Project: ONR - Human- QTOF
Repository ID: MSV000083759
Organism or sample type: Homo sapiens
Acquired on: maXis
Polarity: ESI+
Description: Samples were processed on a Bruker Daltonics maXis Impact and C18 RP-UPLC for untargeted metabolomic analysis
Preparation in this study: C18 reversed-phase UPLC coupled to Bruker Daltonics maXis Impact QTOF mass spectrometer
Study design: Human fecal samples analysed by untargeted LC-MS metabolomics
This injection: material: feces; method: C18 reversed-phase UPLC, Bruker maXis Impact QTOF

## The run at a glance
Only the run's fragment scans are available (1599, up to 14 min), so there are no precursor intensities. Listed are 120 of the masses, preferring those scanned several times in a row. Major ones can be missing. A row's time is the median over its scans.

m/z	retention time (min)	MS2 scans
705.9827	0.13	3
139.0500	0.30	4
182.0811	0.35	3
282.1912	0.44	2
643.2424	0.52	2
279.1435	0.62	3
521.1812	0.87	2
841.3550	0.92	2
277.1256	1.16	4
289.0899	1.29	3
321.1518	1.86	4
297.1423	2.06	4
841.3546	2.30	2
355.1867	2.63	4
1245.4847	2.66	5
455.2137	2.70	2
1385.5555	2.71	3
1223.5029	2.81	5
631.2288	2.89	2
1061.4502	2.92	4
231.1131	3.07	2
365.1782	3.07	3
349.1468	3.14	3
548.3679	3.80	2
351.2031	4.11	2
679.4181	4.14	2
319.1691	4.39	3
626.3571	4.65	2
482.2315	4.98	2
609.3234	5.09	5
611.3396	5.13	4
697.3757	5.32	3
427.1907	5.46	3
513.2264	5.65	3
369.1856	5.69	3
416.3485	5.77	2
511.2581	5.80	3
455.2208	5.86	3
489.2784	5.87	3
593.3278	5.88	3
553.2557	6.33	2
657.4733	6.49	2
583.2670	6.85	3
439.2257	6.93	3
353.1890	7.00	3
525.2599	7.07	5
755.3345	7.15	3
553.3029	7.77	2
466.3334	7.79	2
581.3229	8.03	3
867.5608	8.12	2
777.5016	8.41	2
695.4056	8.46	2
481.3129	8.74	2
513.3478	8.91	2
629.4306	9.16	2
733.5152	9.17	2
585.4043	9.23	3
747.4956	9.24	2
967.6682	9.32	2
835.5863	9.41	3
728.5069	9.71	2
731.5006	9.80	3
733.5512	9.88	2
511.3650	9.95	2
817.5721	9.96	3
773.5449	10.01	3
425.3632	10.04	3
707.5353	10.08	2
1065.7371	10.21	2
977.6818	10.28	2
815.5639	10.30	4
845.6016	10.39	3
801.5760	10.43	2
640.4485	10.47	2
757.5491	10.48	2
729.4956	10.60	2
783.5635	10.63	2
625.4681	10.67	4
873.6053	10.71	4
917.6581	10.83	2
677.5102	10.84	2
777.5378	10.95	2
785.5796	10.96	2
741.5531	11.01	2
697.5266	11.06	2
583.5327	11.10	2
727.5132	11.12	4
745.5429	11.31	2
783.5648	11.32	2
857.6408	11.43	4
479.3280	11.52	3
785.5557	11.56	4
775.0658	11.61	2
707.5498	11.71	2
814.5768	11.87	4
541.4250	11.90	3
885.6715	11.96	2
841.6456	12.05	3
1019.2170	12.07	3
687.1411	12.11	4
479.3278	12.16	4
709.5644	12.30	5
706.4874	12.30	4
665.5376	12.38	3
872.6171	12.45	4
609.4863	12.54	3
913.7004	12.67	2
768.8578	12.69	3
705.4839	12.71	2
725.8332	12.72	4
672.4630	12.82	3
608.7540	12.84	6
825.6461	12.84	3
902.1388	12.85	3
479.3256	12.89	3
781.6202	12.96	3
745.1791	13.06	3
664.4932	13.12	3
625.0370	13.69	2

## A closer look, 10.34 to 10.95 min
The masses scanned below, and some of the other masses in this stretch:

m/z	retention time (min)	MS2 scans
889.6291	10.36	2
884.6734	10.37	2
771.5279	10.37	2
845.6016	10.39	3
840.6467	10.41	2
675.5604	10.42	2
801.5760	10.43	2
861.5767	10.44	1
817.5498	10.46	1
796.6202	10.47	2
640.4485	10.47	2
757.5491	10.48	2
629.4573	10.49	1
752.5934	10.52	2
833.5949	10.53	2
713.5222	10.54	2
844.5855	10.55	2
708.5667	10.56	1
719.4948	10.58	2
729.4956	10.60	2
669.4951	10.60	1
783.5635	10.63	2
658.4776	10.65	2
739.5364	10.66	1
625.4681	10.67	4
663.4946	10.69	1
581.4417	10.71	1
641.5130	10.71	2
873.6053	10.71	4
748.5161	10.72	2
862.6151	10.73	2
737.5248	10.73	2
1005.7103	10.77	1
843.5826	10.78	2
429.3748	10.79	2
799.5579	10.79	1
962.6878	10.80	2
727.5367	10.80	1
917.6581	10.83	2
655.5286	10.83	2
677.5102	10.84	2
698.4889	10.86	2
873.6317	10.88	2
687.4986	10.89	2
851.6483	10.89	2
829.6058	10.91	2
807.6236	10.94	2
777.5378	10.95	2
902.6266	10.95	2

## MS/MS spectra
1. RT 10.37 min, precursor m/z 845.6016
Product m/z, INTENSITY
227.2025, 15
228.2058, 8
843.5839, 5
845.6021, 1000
Likely formula C44H86O13 ([M+Na]+, ion C44H86NaO13+). Another ion of the same compound would help confirm this.
Fragment ions: 227.2025 C14H27O2+; 845.6021 precursor

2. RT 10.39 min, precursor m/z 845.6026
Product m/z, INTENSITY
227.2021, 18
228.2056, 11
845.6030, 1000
Likely formula C44H86O13 ([M+Na]+, ion C44H86NaO13+). Another ion of the same compound would help confirm this.
Fragment ions: 227.2021 C14H27O2+; 845.6030 precursor

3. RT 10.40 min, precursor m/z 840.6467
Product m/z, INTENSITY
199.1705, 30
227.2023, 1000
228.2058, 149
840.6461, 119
Appears at about the same time as scan 1, and the two masses fit one molecule, C44H86O13, as [M+Na]+ there and [M+NH4]+ here. Likely CCCCCCCCCCCC(=O)OCCOCCOCCOCCOCCOCCOCCOCCOCCOCCOC(=O)CCCCCCCCCCC or a close isomer (C44H86O13, [M+NH4]+).
Fragment ions: 227.2023 C14H27O2+; 840.6461 precursor

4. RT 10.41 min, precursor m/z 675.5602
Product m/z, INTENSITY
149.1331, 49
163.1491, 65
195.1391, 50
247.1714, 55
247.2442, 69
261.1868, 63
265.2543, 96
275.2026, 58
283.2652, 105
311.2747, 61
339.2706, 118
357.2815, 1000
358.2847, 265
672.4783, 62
Likely formula C42H74O6 ([M+H]+, ion C42H75O6+). Likely class: Steroids and steroid derivatives.
Structure candidates for C42H74O6 [M+H]+, most likely first: CCCCCCC(O)CCCCCCCCCCC(=O)OC1CCC2(C)C(CCC3C2CC(O)C2(C)C(C(C)CCC(=O)O)CCC32)C1 (in silico) 8%; CCCCCCC(O)CCCCCCCCCCC(=O)OC1CCC2(C)C(C1)CC(O)C1C2CCC2(C)C(C(C)CCC(=O)O)CCC12 (in silico) 6%; not listed 86%
Fragment ions: 149.1331 C11H17+; 163.1491 C12H19+; 195.1391 C12H19O2+; 247.1714 C16H23O2+; 247.2442 C18H31+; 261.1868 C17H25O2+; 265.2543 C18H33O+; 275.2026 C18H27O2+; 283.2652 C18H35O2+; 311.2747 C23H35+; 339.2706 C24H35O+; 357.2815 C24H37O2+

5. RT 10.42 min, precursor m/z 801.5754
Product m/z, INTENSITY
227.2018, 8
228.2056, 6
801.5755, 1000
Likely formula C42H82O12 ([M+Na]+, ion C42H82NaO12+). Another ion of the same compound would help confirm this.
Fragment ions: 227.2018 C14H27O2+; 801.5755 precursor

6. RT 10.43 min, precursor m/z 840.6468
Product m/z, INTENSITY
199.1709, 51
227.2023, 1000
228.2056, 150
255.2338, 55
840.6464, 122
Comes out with scan 1, and together they fit one molecule, C44H86O13, as [M+Na]+ there and [M+NH4]+ here. Likely CCCCCCCCCCCC(=O)OCCOCCOCCOCCOCCOCCOCCOCCOCCOCCOC(=O)CCCCCCCCCCC or a close isomer (C44H86O13, [M+NH4]+).
Fragment ions: 199.1709 C12H23O2+; 227.2023 C14H27O2+; 255.2338 C16H31O2+; 840.6464 precursor

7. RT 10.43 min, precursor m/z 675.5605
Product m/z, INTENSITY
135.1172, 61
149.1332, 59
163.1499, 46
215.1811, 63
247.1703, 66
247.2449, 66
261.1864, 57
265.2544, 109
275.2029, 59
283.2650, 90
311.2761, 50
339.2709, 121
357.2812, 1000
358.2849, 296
Likely formula C42H74O6 ([M+H]+, ion C42H75O6+). Likely class: Steroids and steroid derivatives.
Structure candidates for C42H74O6 [M+H]+, most likely first: CCCCCCC(O)CCCCCCCCCCC(=O)OC1CCC2(C)C(CCC3C2CC(O)C2(C)C(C(C)CCC(=O)O)CCC32)C1 (in silico) 8%; CCCCCCC(O)CCCCCCCCCCC(=O)OC1CCC2(C)C(C1)CC(O)C1C2CCC2(C)C(C(C)CCC(=O)O)CCC12 (in silico) 6%; not listed 86%
Fragment ions: 135.1172 C10H15+; 149.1332 C11H17+; 215.1811 C16H23+; 247.1703 C16H23O2+; 261.1864 C17H25O2+; 265.2544 C18H33O+; 275.2029 C18H27O2+; 283.2650 C18H35O2+; 311.2761 C23H35+; 339.2709 C24H35O+; 357.2812 C24H37O2+

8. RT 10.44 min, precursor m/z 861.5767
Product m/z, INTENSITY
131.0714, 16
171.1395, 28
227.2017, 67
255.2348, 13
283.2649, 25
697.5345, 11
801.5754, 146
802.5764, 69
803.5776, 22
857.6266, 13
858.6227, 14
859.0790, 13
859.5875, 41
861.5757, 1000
Appears at about the same time as scan 3, and the two masses fit one molecule, C44H86O13, as [M+NH4]+ there and [M+K]+ here. So this ion is probably C44H86KO13+.

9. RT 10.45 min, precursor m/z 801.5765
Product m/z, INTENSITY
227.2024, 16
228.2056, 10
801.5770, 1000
[M+Na]+ of C42H82O12; a weak lead is CCCCCCCCCCCC(=O)OCCOCCOCCOCCOCCOCCOCCOCCOCCOC(=O)CCCCCCCCCCC or something close to it. Another ion of the same compound would help confirm this.
Fragment ions: 227.2024 C14H27O2+; 801.5770 precursor

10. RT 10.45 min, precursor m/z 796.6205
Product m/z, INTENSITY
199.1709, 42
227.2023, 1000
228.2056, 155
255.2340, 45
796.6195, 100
Comes out with scan 9, and together they fit one molecule, C42H82O12, as [M+Na]+ there and [M+NH4]+ here. [M+NH4]+ of C42H82O12; a weak lead is CCCCCCCCCCCC(=O)OCCOCCOCCOCCOCCOCCOCCOCCOCCOC(=O)CCCCCCCCCCC or something close to it.
Fragment ions: 199.1709 C12H23O2+; 227.2023 C14H27O2+; 255.2340 C16H31O2+; 796.6195 precursor

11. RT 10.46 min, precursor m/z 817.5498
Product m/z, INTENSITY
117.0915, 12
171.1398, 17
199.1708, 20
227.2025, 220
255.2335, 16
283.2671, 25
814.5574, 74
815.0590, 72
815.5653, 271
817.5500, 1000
Appears at about the same time as scan 9, and the two masses fit one molecule, C42H82O12, as [M+Na]+ there and [M+K]+ here. So this ion is probably C42H82KO12+.

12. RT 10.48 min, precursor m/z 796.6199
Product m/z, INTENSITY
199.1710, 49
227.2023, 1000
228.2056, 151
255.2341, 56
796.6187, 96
Comes out with scan 9, and together they fit one molecule, C42H82O12, as [M+Na]+ there and [M+NH4]+ here. [M+NH4]+ of C42H82O12; a weak lead is CCCCCCCCCCCC(=O)OCCOCCOCCOCCOCCOCCOCCOCCOCCOC(=O)CCCCCCCCCCC or something close to it.
Fragment ions: 199.1710 C12H23O2+; 227.2023 C14H27O2+; 255.2341 C16H31O2+; 796.6187 precursor

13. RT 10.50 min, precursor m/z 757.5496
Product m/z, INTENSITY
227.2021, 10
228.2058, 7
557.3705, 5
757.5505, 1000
[M+Na]+ of C40H78O11; a weak lead is CCCCCCCCCCCC(=O)OCCOCCOCCOCCOCCOCCOCCOCCOC(=O)CCCCCCCCCCC or something close to it. Another ion of the same compound would help confirm this.
Fragment ions: 227.2021 C14H27O2+; 557.3705 C28H54NaO9+; 757.5505 precursor

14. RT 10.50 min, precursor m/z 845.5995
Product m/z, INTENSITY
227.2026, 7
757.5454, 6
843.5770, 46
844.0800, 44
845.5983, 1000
Comes out with scan 3, and together they fit one molecule, C44H86O13, as [M+NH4]+ there and [M+Na]+ here. The ion is then C44H86NaO13+.

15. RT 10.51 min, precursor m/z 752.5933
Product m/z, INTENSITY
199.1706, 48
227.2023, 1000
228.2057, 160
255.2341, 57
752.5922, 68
Comes out with scan 13, and together they fit one molecule, C40H78O11, as [M+Na]+ there and [M+NH4]+ here. [M+NH4]+ of C40H78O11; a weak lead is CCCCCCCCCCCC(=O)OCCOCCOCCOCCOCCOCCOCCOCCOC(=O)CCCCCCCCCCC or something close to it.
Fragment ions: 199.1706 C12H23O2+; 227.2023 C14H27O2+; 255.2341 C16H31O2+; 752.5922 precursor

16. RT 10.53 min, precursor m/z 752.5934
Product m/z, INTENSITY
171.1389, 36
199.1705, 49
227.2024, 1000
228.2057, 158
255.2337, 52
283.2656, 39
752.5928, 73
Elutes with scan 13, and the two masses fit one molecule, C40H78O11, as [M+Na]+ there and [M+NH4]+ here. [M+NH4]+ of C40H78O11; a weak lead is CCCCCCCCCCCC(=O)OCCOCCOCCOCCOCCOCCOCCOCCOC(=O)CCCCCCCCCCC or something close to it.
Fragment ions: 199.1705 C12H23O2+; 227.2024 C14H27O2+; 255.2337 C16H31O2+; 752.5928 precursor

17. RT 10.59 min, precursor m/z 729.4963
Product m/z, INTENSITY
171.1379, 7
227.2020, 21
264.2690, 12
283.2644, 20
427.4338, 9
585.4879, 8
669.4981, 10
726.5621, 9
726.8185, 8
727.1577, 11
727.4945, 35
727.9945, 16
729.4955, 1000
Ion formula probably C38H74KO10+. Another ion of the same compound would help confirm this.

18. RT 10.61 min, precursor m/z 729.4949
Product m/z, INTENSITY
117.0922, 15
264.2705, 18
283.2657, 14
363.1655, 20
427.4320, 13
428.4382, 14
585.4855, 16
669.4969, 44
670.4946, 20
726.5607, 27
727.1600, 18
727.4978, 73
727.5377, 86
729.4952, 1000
Ion formula probably C38H74KO10+. Another ion of the same compound would help confirm this.

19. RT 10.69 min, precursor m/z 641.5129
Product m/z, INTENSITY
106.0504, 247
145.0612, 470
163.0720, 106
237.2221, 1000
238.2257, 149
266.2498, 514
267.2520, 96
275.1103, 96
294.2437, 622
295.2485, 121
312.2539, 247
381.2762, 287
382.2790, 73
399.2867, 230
Likely formula C36H68N2O7 ([M+H]+, ion C36H69N2O7+). A better scan would help confirm this.
Structure candidates for C36H68N2O7 [M+H]+, most likely first: Topostin D (D640), CCCCCCCCCCCCCC(CC(=O)NCC(=O)NC(CO)C(=O)O)OC(=O)CCCCCCCCCCCC(C)C 13%; CC(C)CCCCCCCCCCCC(=O)OC(CCCCCCCCCCC(C)C)CC(=O)NCC(=O)NC(CO)C(=O)O 13%; NAGlySer 15:0/16:0, CCCCCCCCCCCCCCC(=O)OC(CCCCCCCC)CCCCCCC(=O)NCC(=O)NC(CO)C(=O)O 8%; not listed 66%
Fragment ions: 106.0504 C3H8NO3+; 145.0612 C5H9N2O3+; 163.0720 C5H11N2O4+; 237.2221 C16H29O+; 266.2498 C17H32NO+; 275.1103 C12H19O7+; 294.2437 C18H32NO2+; 312.2539 C18H34NO3+; 381.2762 C21H37N2O4+; 399.2867 C21H39N2O5+

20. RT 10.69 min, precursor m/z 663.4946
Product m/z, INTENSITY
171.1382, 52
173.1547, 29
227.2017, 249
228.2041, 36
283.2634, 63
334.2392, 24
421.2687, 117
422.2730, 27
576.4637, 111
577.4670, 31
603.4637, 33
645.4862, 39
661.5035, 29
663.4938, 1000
Appears at about the same time as scan 19, and together they fit one molecule, C36H68N2O7, as [M+H]+ there and [M+Na]+ here. So this ion is probably C36H68N2NaO7+.
Structure candidates for C36H68N2O7 [M+Na]+, most likely first: CC(C)CCCCCCCCCCCC(=O)OC(CCCCCCCCCCC(C)C)CC(=O)NCC(=O)NC(CO)C(=O)O 27%; Topostin D (D640), CCCCCCCCCCCCCC(CC(=O)NCC(=O)NC(CO)C(=O)O)OC(=O)CCCCCCCCCCCC(C)C 9%; NAGlySer 15:0/16:0, CCCCCCCCCCCCCCC(=O)OC(CCCCCCCC)CCCCCCC(=O)NCC(=O)NC(CO)C(=O)O 3%; not listed 61%
Fragment ions: 171.1382 C10H19O2+; 173.1547 C10H21O2+; 227.2017 C14H27O2+; 283.2634 C18H35O2+; 334.2392 C20H32NO3+; 421.2687 C21H38N2NaO5+; 645.4862 C36H66N2NaO6+ (H2O lost); 663.4938 precursor

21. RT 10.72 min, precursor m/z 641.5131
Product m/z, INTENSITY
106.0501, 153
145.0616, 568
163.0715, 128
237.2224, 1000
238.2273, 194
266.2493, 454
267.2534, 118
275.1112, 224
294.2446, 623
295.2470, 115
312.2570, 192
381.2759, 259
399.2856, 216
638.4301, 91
Ion formula probably C36H69N2O7+. A better scan would help confirm this.
Structure candidates for C36H68N2O7 [M+H]+, most likely first: Topostin D (D640), CCCCCCCCCCCCCC(CC(=O)NCC(=O)NC(CO)C(=O)O)OC(=O)CCCCCCCCCCCC(C)C 11%; CC(C)CCCCCCCCCCCC(=O)OC(CCCCCCCCCCC(C)C)CC(=O)NCC(=O)NC(CO)C(=O)O 11%; NAGlySer 15:0/16:0, CCCCCCCCCCCCCCC(=O)OC(CCCCCCCC)CCCCCCC(=O)NCC(=O)NC(CO)C(=O)O 7%; not listed 71%
Fragment ions: 106.0501 C3H8NO3+; 145.0616 C5H9N2O3+; 163.0715 C5H11N2O4+; 237.2224 C16H29O+; 266.2493 C17H32NO+; 275.1112 C12H19O7+; 294.2446 C18H32NO2+; 381.2759 C21H37N2O4+; 399.2856 C21H39N2O5+

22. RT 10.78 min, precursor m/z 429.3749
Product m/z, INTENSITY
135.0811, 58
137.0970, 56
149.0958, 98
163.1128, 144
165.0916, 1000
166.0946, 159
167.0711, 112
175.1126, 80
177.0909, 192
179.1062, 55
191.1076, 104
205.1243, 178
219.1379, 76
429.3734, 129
Ion formula probably C29H49O2+.
Structure candidates for C29H48O2 [M+H]+, most likely first: C=C(C)CCCC(C)CCCC(C)CCCC1(C)CCc2c(C)c(O)c(C)c(C)c2O1 24%; not listed 76%
Fragment ions: 135.0811 C9H11O+; 137.0970 C9H13O+; 149.0958 C10H13O+; 163.1128 C11H15O+; 165.0916 C10H13O2+; 175.1126 C12H15O+; 177.0909 C11H13O2+; 179.1062 C11H15O2+; 191.1076 C12H15O2+; 205.1243 C13H17O2+; 219.1379 C14H19O2+; 429.3734 precursor

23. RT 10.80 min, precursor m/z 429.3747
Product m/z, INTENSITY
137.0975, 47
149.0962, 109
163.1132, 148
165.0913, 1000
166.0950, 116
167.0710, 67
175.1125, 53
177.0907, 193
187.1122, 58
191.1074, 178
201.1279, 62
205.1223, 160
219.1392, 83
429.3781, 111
Ion formula probably C29H49O2+. A better scan would help confirm this.
Structure candidates for C29H48O2 [M+H]+, most likely first: C=C(C)CCCC(C)CCCC(C)CCCC1(C)CCc2c(C)c(O)c(C)c(C)c2O1 28%; not listed 72%
Fragment ions: 137.0975 C9H13O+; 149.0962 C10H13O+; 163.1132 C11H15O+; 165.0913 C10H13O2+; 175.1125 C12H15O+; 177.0907 C11H13O2+; 187.1122 C13H15O+; 191.1074 C12H15O2+; 201.1279 C14H17O+; 205.1223 C13H17O2+; 219.1392 C14H19O2+

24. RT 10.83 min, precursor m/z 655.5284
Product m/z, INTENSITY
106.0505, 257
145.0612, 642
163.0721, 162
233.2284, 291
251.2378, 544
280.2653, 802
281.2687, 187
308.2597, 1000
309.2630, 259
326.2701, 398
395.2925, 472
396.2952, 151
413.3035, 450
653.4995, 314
Likely formula C37H70N2O7 ([M+H]+, ion C37H71N2O7+). Likely class: Carboxylic acids and derivatives. A better scan would help confirm this.
Structure candidates for C37H70N2O7 [M+H]+, most likely first: CC(C)CCCCCCCCCCCC(=O)OC(CCCCCCCCCCCC(C)C)CC(=O)NCC(=O)NC(CO)C(=O)O 44%; NAGlySer 15:0/17:0, CCCCCCCCCCCCCCC(=O)OC(CCCCCCCC)CCCCCCCC(=O)NCC(=O)NC(CO)C(=O)O 5%; not listed 51%
Fragment ions: 106.0505 C3H8NO3+; 145.0612 C5H9N2O3+; 163.0721 C5H11N2O4+; 233.2284 C17H29+; 251.2378 C17H31O+; 280.2653 C18H34NO+; 308.2597 C19H34NO2+; 326.2701 C19H36NO3+; 395.2925 C22H39N2O4+; 413.3035 C22H41N2O5+

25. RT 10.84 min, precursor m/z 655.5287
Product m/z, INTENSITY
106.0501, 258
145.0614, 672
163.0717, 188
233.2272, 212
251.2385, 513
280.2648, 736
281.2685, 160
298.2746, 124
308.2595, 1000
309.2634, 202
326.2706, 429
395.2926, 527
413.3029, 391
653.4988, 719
Likely formula C37H70N2O7 ([M+H]+, ion C37H71N2O7+). Likely class: Carboxylic acids and derivatives.
Structure candidates for C37H70N2O7 [M+H]+, most likely first: CC(C)CCCCCCCCCCCC(=O)OC(CCCCCCCCCCCC(C)C)CC(=O)NCC(=O)NC(CO)C(=O)O 49%; NAGlySer 15:0/17:0, CCCCCCCCCCCCCCC(=O)OC(CCCCCCCC)CCCCCCCC(=O)NCC(=O)NC(CO)C(=O)O 5%; not listed 46%
Fragment ions: 106.0501 C3H8NO3+; 145.0614 C5H9N2O3+; 163.0717 C5H11N2O4+; 233.2272 C17H29+; 251.2385 C17H31O+; 280.2648 C18H34NO+; 298.2746 C18H36NO2+; 308.2595 C19H34NO2+; 326.2706 C19H36NO3+; 395.2926 C22H39N2O4+; 413.3029 C22H41N2O5+

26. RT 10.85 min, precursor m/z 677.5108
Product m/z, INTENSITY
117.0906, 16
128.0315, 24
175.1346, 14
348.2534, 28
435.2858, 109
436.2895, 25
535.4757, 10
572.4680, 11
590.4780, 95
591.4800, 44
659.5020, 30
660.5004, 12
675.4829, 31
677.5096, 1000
Appears at about the same time as scan 24, and the two masses fit one molecule, C37H70N2O7, as [M+H]+ there and [M+Na]+ here. The ion is then C37H70N2NaO7+.
Structure candidates for C37H70N2O7 [M+Na]+, most likely first: CC(C)CCCCCCCCCCCC(=O)OC(CCCCCCCCCCCC(C)C)CC(=O)NCC(=O)NC(CO)C(=O)O 48%; NAGlySer 15:0/17:0, CCCCCCCCCCCCCCC(=O)OC(CCCCCCCC)CCCCCCCC(=O)NCC(=O)NC(CO)C(=O)O 7%; CCCC(C)CCCCCCCCCC(CC(=O)NCC(=O)NC(CO)C(=O)O)OC(=O)CCCCCCCCCCCC(C)C 5%; not listed 40%
Fragment ions: 117.0906 C6H13O2+; 128.0315 C3H7NNaO3+; 435.2858 C22H40N2NaO5+; 659.5020 C37H68N2NaO6+ (H2O lost); 677.5096 precursor

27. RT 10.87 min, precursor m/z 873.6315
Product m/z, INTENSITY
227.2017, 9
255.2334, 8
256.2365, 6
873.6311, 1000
Likely formula C46H90O13 ([M+Na]+, ion C46H90NaO13+). Likely class: Glycerolipids. Another ion of the same compound would help confirm this.
Fragment ions: 227.2017 C14H27O2+; 255.2334 C16H31O2+; 873.6311 precursor

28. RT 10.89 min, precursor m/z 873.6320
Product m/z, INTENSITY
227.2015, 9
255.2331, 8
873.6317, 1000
Likely formula C46H90O13 ([M+Na]+, ion C46H90NaO13+). Another ion of the same compound would help confirm this.
Fragment ions: 227.2015 C14H27O2+; 255.2331 C16H31O2+; 873.6317 precursor

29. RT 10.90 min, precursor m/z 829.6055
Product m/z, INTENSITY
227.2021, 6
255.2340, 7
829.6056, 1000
Likely formula C44H86O12 ([M+Na]+, ion C44H86NaO12+). Another ion of the same compound would help confirm this.
Fragment ions: 227.2021 C14H27O2+; 255.2340 C16H31O2+; 829.6056 precursor

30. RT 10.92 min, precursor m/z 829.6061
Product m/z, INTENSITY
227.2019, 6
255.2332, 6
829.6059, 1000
Likely formula C44H86O12 ([M+Na]+, ion C44H86NaO12+). Another ion of the same compound would help confirm this.
Fragment ions: 227.2019 C14H27O2+; 255.2332 C16H31O2+; 829.6059 precursor

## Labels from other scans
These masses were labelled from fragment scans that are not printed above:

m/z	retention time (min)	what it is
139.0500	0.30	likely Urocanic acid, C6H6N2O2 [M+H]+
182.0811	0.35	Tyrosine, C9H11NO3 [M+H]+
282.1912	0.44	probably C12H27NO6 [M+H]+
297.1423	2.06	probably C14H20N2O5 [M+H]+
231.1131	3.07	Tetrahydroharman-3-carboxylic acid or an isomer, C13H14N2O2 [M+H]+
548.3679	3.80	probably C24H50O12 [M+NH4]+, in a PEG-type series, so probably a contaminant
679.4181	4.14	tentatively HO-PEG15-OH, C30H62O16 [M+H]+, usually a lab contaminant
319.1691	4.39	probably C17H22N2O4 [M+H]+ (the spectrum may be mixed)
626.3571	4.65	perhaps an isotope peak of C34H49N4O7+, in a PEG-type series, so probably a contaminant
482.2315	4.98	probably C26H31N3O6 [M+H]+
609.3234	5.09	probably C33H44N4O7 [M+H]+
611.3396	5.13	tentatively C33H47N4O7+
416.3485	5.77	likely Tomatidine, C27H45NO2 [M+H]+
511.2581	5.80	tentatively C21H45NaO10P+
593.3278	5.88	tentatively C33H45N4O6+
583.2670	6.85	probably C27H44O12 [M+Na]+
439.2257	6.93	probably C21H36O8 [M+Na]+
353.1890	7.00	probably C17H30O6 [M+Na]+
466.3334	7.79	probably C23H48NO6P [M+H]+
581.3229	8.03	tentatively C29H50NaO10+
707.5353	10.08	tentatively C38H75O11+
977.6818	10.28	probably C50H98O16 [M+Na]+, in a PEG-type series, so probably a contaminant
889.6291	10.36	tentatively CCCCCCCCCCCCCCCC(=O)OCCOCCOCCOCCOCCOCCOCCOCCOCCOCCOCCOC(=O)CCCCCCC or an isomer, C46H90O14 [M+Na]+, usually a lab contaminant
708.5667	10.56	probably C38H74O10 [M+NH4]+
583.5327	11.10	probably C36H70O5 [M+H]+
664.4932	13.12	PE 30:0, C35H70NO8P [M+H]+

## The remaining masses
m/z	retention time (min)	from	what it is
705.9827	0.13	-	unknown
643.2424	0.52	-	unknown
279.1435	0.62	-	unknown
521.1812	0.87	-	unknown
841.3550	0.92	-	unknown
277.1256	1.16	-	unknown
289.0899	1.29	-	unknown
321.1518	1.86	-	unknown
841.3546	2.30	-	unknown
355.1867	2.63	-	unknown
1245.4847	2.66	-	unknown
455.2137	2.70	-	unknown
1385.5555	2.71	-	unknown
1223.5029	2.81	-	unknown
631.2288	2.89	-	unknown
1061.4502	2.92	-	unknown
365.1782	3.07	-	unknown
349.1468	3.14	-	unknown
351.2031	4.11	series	probably a PEG-type polymer or detergent, one of a series with steps of C2H4O
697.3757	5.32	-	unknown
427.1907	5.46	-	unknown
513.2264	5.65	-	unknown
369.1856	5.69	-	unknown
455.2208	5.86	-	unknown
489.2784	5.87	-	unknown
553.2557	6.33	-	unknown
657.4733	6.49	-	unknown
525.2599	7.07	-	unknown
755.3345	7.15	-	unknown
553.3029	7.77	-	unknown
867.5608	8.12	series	probably a PEG-type polymer or detergent, one of a series with steps of C2H4O
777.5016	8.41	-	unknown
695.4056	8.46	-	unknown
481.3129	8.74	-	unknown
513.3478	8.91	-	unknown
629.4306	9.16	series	probably a PEG-type polymer or detergent, one of a series with steps of C2H4O
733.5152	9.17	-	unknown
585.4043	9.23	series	probably a PEG-type polymer or detergent, one of a series with steps of C2H4O
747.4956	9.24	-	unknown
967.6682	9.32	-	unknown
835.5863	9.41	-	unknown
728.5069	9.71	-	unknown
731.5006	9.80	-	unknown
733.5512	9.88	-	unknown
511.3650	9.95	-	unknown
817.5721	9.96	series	probably a PEG-type polymer or detergent, one of a series with steps of C2H4O
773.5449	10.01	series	probably a PEG-type polymer or detergent, one of a series with steps of C2H4O
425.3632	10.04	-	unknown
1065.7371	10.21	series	probably a PEG-type polymer or detergent, one of a series with steps of C2H4O
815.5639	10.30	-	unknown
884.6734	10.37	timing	probably [M+NH4]+ of the molecule that gives 889.6291 (C46H90O14), usually a lab contaminant
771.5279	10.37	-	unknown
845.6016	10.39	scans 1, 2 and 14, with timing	probably [M+Na]+ of the molecule that gives 840.6467 (C44H86O13), usually a lab contaminant
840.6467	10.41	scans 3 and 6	likely CCCCCCCCCCCC(=O)OCCOCCOCCOCCOCCOCCOCCOCCOCCOCCOC(=O)CCCCCCCCCCC or an isomer, C44H86O13 [M+NH4]+, usually a lab contaminant
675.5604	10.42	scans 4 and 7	probably C42H74O6 [M+H]+
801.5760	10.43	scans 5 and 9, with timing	probably [M+Na]+ of the molecule that gives 796.6202 (C42H82O12), usually a lab contaminant
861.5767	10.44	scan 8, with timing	probably [M+K]+ of the molecule that gives 840.6467 (C44H86O13), usually a lab contaminant
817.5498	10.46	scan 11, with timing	probably [M+K]+ of the molecule that gives 796.6202 (C42H82O12), usually a lab contaminant
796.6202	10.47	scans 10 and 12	tentatively CCCCCCCCCCCC(=O)OCCOCCOCCOCCOCCOCCOCCOCCOCCOC(=O)CCCCCCCCCCC or an isomer, C42H82O12 [M+NH4]+, usually a lab contaminant
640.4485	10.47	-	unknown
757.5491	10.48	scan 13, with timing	probably [M+Na]+ of the molecule that gives 752.5934 (C40H78O11), usually a lab contaminant
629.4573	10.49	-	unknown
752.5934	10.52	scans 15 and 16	tentatively CCCCCCCCCCCC(=O)OCCOCCOCCOCCOCCOCCOCCOCCOC(=O)CCCCCCCCCCC or an isomer, C40H78O11 [M+NH4]+, usually a lab contaminant
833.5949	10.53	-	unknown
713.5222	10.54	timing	probably [M+Na]+ of the molecule that gives 708.5667 (C38H74O10)
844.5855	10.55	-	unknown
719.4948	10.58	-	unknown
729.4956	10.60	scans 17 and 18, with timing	probably [M+K]+ of the molecule that gives 708.5667 (C38H74O10)
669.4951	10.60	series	probably a PEG-type polymer or detergent, one of a series with steps of C2H4O
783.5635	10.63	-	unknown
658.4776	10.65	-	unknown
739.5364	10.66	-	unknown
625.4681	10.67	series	probably a PEG-type polymer or detergent, one of a series with steps of C2H4O
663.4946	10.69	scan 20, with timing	probably [M+Na]+ of the molecule that gives 641.5130 (C36H68N2O7)
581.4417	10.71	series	probably a PEG-type polymer or detergent, one of a series with steps of C2H4O
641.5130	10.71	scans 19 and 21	probably C36H68N2O7 [M+H]+
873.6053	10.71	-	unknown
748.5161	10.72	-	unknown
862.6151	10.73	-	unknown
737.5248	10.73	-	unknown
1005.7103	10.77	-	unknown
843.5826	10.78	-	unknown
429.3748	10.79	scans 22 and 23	tentatively C29H49O2+
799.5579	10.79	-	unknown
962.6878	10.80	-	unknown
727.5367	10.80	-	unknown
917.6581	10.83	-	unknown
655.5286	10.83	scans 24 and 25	probably C37H70N2O7 [M+H]+
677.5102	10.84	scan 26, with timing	probably [M+Na]+ of the molecule that gives 655.5286 (C37H70N2O7)
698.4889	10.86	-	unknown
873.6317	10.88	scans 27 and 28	probably C46H90O13 [M+Na]+
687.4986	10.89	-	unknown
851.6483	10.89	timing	probably [M+H]+ of the molecule that gives 873.6317 (C46H90O13)
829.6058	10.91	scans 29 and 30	probably C44H86O12 [M+Na]+
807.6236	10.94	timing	probably [M+H]+ of the molecule that gives 829.6058 (C44H86O12)
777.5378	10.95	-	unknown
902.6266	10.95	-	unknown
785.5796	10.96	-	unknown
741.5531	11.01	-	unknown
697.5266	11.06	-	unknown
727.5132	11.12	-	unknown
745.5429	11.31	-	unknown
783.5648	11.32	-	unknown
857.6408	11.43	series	probably a PEG-type polymer or detergent, one of a series with steps of C2H4O
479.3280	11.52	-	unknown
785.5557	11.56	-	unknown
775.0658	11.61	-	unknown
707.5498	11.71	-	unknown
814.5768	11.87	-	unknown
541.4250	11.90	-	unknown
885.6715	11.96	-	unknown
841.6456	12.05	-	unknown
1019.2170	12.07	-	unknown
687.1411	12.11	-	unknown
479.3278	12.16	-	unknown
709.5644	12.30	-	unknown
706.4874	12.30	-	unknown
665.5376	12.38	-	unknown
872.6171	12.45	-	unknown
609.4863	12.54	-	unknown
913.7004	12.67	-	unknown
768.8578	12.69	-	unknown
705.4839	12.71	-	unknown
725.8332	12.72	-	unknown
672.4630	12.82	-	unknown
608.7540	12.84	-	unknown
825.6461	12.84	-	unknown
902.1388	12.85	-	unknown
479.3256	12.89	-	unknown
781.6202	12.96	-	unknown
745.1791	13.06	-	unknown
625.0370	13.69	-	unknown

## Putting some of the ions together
- At 10.36 min, 2 masses probably come from one molecule, tentatively CCCCCCCCCCCCCCCC(=O)OCCOCCOCCOCCOCCOCCOCCOCCOCCOCCOCCOC(=O)CCCCCCC or an isomer (C46H90O14), usually a lab contaminant: 889.6291 [M+Na]+ and 884.6734 [M+NH4]+.
- At 10.41 min, 3 masses probably come from one molecule, likely CCCCCCCCCCCC(=O)OCCOCCOCCOCCOCCOCCOCCOCCOCCOCCOC(=O)CCCCCCCCCCC or an isomer (C44H86O13), usually a lab contaminant: 840.6467 [M+NH4]+, 845.6016 [M+Na]+ and 861.5767 [M+K]+.
- At 10.47 min, 3 masses probably come from one molecule, tentatively CCCCCCCCCCCC(=O)OCCOCCOCCOCCOCCOCCOCCOCCOCCOC(=O)CCCCCCCCCCC or an isomer (C42H82O12), usually a lab contaminant: 796.6202 [M+NH4]+, 801.5760 [M+Na]+ and 817.5498 [M+K]+.
- At 10.52 min, 2 masses probably come from one molecule, tentatively CCCCCCCCCCCC(=O)OCCOCCOCCOCCOCCOCCOCCOCCOC(=O)CCCCCCCCCCC or an isomer (C40H78O11), usually a lab contaminant: 752.5934 [M+NH4]+ and 757.5491 [M+Na]+.
- At 10.56 min, 3 masses probably come from one molecule, C38H74O10: 708.5667 [M+NH4]+, 713.5222 [M+Na]+ and 729.4956 [M+K]+.
- At 10.71 min, 2 masses probably come from one molecule, C36H68N2O7: 641.5130 [M+H]+ and 663.4946 [M+Na]+.
- At 10.83 min, 2 masses probably come from one molecule, C37H70N2O7: 655.5286 [M+H]+ and 677.5102 [M+Na]+.
- At 10.88 min, 2 masses probably come from one molecule, C46H90O13: 873.6317 [M+Na]+ and 851.6483 [M+H]+.
- At 10.91 min, 2 masses probably come from one molecule, C44H86O12: 829.6058 [M+Na]+ and 807.6236 [M+H]+.